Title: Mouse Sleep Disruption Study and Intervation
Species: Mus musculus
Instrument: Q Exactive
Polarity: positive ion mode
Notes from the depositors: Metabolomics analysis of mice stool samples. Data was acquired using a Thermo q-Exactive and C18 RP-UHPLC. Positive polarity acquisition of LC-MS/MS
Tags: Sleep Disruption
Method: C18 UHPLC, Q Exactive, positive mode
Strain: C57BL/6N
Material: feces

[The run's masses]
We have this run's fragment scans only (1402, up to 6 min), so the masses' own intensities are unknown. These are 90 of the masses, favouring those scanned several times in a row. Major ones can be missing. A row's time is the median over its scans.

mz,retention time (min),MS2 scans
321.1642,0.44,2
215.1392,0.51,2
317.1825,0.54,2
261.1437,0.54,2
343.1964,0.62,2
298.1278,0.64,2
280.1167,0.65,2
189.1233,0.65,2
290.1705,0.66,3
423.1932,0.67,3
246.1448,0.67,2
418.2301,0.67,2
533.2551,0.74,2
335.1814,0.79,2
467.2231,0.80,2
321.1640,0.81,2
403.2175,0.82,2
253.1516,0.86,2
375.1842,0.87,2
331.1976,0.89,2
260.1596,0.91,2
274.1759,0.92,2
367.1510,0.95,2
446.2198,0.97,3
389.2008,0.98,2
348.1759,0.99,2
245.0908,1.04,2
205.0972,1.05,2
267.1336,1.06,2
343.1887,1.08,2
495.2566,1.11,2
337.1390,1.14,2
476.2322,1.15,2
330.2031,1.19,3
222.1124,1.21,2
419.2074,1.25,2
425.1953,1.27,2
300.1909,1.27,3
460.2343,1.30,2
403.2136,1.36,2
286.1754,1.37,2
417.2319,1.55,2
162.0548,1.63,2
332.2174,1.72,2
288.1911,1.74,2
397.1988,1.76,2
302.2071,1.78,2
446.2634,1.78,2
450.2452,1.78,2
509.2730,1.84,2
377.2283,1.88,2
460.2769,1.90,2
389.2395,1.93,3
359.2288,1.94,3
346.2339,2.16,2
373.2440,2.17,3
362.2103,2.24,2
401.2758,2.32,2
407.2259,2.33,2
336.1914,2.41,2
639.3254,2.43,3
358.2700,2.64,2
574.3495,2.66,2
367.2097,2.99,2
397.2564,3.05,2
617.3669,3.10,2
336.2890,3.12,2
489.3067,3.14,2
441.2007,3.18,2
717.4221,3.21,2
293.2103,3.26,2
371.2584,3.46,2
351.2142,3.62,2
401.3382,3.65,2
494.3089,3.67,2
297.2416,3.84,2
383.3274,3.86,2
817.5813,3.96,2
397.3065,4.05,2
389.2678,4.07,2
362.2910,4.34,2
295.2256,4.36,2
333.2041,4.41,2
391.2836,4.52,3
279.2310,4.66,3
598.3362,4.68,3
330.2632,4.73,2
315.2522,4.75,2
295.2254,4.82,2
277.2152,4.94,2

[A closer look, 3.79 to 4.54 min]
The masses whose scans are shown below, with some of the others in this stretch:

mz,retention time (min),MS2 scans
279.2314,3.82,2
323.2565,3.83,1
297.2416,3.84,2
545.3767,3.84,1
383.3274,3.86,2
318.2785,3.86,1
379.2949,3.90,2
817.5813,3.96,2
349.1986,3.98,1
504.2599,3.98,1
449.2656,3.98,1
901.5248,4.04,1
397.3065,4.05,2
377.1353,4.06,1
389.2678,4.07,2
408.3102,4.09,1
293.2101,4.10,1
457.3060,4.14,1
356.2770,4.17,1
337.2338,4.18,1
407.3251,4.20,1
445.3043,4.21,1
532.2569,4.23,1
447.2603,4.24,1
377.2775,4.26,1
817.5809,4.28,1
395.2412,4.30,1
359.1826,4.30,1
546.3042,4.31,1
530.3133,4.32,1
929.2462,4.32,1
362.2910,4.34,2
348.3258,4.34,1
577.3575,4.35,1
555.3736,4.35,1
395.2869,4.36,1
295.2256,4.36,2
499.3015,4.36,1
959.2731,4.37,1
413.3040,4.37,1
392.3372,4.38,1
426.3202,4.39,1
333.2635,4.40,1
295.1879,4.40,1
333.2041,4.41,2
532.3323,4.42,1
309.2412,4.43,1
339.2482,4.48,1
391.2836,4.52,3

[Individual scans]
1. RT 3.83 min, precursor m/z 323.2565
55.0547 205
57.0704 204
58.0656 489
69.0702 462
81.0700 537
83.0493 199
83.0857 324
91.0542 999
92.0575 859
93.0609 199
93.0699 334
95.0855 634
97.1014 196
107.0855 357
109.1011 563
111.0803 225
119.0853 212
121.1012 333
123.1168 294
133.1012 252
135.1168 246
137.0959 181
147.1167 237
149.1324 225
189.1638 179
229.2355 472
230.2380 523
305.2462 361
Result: Assigned product ions: 109.1011 C8H13+, 95.0855 C7H11+, 91.0542 C7H7+, 81.0700 C6H9+. Ion C20H35O3+, likely [M+H]+ of C20H34O3; structure open.

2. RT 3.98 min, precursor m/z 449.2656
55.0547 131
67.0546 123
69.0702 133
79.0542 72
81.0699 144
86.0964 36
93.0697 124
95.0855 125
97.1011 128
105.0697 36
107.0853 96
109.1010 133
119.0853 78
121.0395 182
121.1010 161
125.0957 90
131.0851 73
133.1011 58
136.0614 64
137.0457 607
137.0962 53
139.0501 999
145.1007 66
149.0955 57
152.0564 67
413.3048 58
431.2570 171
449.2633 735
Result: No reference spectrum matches. No confident formula. Neutral losses: H2O to 431.2570. Fragments with one fitting formula: 121.1010 C9H13+, 109.1010 C8H13+, 81.0699 C6H9+, 69.0702 C5H9+, 55.0547 C4H7+.

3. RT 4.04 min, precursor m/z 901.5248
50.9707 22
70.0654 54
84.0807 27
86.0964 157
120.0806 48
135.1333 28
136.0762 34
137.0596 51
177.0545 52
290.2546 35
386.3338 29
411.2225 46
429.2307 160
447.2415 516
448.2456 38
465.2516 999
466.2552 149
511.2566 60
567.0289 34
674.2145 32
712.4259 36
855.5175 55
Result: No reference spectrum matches. No confident formula. Fragments with one fitting formula: 86.0964 C5H12N+, 70.0654 C4H8N+.

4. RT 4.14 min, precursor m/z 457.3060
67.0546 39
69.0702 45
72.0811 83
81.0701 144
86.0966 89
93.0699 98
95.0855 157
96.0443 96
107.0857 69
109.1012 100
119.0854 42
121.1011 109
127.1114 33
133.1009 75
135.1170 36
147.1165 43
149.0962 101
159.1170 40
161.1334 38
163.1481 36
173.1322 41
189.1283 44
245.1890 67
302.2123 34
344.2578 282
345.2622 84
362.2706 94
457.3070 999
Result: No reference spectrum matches. Tentative formulas, best first: C27H41N2O4+ 0.31. Fragments with one fitting formula: 121.1011 C9H13+, 109.1012 C8H13+, 95.0855 C7H11+, 93.0699 C7H9+, 81.0701 C6H9+.

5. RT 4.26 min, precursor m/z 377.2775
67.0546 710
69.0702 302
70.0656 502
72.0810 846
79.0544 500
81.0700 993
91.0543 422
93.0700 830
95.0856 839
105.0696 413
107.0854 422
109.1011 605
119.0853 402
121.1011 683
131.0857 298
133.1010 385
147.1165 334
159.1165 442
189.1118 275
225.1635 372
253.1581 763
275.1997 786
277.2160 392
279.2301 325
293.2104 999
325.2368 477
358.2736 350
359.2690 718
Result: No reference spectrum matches. Tentative formulas, best first: C22H37N2O3+ 0.73. The first would be C22H36N2O3 as [M+H]+. Neutral losses: H2O to 359.2690. Fragments with one fitting formula: 95.0856 C7H11+, 93.0700 C7H9+, 81.0700 C6H9+, 72.0810 C4H10N+, 67.0546 C5H7+.

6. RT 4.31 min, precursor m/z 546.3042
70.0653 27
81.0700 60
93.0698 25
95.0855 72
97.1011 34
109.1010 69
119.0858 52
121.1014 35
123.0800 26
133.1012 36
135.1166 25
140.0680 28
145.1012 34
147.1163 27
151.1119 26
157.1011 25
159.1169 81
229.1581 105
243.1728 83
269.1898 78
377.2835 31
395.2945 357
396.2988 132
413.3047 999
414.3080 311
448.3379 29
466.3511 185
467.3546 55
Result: Assigned ions: 466.3511 C27H48NO5+, 229.1581 C16H21O+. Ion C27H48NO8S+, likely [M+NH4]+ of C27H44O8S; structure open.

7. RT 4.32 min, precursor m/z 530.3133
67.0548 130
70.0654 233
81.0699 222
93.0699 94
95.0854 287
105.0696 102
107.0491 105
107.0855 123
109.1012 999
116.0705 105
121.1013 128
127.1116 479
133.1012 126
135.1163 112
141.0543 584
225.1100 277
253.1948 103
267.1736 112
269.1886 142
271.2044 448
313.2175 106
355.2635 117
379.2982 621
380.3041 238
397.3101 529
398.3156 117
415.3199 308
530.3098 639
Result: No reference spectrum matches. No confident formula. Fragments with one fitting formula: 109.1012 C8H13+, 95.0854 C7H11+, 81.0699 C6H9+, 70.0654 C4H8N+, 67.0548 C5H7+.

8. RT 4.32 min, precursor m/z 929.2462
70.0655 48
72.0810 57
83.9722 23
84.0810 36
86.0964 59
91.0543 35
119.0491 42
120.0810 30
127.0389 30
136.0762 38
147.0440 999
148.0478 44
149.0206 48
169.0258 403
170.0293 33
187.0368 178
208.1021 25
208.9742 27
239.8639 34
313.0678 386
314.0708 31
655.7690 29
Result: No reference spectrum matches. No confident formula. Fragments with one fitting formula: 86.0964 C5H12N+, 72.0810 C4H10N+.

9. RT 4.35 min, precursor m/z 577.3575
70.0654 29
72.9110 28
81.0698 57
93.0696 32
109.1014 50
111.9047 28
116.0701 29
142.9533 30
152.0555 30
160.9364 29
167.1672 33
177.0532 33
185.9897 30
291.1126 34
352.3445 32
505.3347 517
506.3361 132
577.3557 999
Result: Best ion formula, uncertain: C27H54NaO11+. A better scan would help confirm this.
Candidates for C27H54O11 [M+Na]+, with the chance of each: CCCCCCCCOCCOCCOCCOCCOCCOCCOCCOCCOCCC(=O)O 32%; not listed 68%

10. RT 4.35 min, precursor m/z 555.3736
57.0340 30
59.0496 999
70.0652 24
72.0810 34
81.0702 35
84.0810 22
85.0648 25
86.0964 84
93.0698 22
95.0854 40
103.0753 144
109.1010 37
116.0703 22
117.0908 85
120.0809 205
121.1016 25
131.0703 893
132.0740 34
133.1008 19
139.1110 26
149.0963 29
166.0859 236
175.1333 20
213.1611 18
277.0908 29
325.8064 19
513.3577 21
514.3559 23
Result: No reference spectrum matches. Tentative formulas, best first: C28H51N4O7+ 0.13. Fragments with one fitting formula: 86.0964 C5H12N+, 59.0496 C3H7O+.

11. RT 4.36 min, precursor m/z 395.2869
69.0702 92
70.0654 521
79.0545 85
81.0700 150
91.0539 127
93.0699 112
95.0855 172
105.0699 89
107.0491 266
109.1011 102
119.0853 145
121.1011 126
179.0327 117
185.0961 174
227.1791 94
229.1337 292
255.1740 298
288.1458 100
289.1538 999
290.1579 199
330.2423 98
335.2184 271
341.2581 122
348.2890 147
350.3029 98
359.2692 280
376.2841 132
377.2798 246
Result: Best ion formula, uncertain: C22H39N2O4+. A better scan would help confirm this.

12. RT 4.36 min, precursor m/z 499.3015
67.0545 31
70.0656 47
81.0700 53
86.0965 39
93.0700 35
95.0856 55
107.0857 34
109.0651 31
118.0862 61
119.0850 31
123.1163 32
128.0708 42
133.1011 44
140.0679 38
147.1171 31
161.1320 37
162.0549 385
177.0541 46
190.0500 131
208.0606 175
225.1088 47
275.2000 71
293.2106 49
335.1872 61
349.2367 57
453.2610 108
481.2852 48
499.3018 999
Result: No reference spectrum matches. No confident formula. Neutral losses: C2H6O to 453.2610. Fragments with one fitting formula: 133.1011 C10H13+, 118.0862 C5H12NO2+, 95.0856 C7H11+, 81.0700 C6H9+, 70.0656 C4H8N+.

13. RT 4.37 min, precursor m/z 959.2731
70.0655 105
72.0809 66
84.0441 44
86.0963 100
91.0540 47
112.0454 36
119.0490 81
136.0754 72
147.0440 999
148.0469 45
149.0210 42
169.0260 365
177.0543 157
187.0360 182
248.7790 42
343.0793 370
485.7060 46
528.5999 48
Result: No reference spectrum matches. No confident formula. Fragments with one fitting formula: 86.0963 C5H12N+, 72.0809 C4H10N+, 70.0655 C4H8N+.

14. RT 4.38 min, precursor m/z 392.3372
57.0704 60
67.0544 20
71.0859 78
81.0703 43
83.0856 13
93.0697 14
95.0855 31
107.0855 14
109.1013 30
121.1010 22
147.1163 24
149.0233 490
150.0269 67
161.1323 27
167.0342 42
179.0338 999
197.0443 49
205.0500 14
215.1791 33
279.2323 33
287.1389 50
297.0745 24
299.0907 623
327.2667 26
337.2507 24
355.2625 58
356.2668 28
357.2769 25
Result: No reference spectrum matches. No confident formula. Fragments with one fitting formula: 71.0859 C5H11+, 57.0704 C4H9+.

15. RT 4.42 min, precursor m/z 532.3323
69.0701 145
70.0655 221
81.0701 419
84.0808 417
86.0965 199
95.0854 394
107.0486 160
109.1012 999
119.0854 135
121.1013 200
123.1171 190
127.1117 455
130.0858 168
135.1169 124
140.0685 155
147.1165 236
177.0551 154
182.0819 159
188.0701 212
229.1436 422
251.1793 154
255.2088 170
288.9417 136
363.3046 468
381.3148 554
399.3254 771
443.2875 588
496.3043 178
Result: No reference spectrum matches. No confident formula. Fragments with one fitting formula: 147.1165 C11H15+, 109.1012 C8H13+, 95.0854 C7H11+, 84.0808 C5H10N+, 81.0701 C6H9+.

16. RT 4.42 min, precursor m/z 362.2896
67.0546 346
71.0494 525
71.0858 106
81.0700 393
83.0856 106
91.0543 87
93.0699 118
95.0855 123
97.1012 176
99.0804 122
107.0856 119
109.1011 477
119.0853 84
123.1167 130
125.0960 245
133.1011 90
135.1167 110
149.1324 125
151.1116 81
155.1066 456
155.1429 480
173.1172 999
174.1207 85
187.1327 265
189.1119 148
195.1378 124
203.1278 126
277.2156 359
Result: Assigned ions: 173.1172 C9H17O3+, 155.1429 C10H19O+, 155.1066 C9H15O2+, 109.1011 C8H13+, 81.0700 C6H9+, 71.0494 C4H7O+. Tentatively the lipid FA 19:1;O3 (C19H36O5, [M+NH4]+).

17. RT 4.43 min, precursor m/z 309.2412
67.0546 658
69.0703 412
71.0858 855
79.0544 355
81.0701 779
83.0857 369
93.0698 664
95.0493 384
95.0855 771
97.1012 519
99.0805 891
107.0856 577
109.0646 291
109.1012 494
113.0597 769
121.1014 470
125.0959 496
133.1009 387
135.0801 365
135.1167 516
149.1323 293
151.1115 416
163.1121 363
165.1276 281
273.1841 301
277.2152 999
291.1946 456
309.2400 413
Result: Fragment formulas: 277.2152 C18H29O2+, 99.0805 C6H11O+, 71.0858 C5H11+. Tentatively the lipid FA 18:3;O methyl ester (C19H32O3, [M+H]+).

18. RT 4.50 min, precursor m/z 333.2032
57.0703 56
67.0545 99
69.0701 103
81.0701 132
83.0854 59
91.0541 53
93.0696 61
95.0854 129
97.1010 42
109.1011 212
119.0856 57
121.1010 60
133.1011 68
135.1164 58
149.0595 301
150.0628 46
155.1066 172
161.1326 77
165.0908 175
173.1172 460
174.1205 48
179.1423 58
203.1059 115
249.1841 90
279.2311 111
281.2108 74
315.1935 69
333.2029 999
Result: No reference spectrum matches. Tentative formulas, best first: C20H29O4+ 0.71; C18H30NaO4+ 0.17; C15H29N2O6+ 0.09. Neutral losses: H2O to 315.1935. Fragments with one fitting formula: 109.1011 C8H13+, 95.0854 C7H11+, 81.0701 C6H9+, 69.0701 C5H9+, 67.0545 C5H7+.

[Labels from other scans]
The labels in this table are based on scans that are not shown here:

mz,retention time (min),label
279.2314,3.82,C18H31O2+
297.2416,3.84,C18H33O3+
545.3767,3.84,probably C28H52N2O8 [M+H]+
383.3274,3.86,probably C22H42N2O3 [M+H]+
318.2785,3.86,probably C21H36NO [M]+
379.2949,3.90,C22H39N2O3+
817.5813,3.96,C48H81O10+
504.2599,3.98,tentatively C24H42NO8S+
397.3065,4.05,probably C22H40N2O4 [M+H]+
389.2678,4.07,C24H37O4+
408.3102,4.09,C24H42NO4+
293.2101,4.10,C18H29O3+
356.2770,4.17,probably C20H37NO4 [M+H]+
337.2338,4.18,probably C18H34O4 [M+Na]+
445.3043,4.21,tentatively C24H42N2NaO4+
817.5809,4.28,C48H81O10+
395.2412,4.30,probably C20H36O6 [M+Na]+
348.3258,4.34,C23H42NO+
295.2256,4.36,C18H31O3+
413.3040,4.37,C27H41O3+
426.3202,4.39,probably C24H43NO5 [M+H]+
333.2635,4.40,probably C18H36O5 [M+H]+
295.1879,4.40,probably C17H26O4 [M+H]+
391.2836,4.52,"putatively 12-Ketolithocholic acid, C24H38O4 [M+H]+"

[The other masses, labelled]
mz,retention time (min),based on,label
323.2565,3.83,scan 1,probably C20H34O3 [M+H]+
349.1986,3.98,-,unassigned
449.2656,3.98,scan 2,unassigned
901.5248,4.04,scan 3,unassigned
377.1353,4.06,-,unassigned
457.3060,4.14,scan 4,unassigned
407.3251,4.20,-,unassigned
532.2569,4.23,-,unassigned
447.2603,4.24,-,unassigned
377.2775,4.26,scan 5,unassigned
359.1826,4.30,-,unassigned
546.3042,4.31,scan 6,probably C27H44O8S [M+NH4]+
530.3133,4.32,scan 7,unassigned
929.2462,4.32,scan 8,unassigned
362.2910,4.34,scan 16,"tentatively FA 19:1;O3, C19H36O5 [M+NH4]+"
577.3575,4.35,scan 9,tentatively C27H54NaO11+
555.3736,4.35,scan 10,unassigned
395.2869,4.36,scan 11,tentatively C22H39N2O4+
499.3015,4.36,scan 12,unassigned
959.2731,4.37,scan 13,unassigned
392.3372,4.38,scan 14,unassigned
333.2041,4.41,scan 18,unassigned
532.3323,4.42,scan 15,unassigned
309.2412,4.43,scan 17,"tentatively FA 18:3;O methyl ester, C19H32O3 [M+H]+"
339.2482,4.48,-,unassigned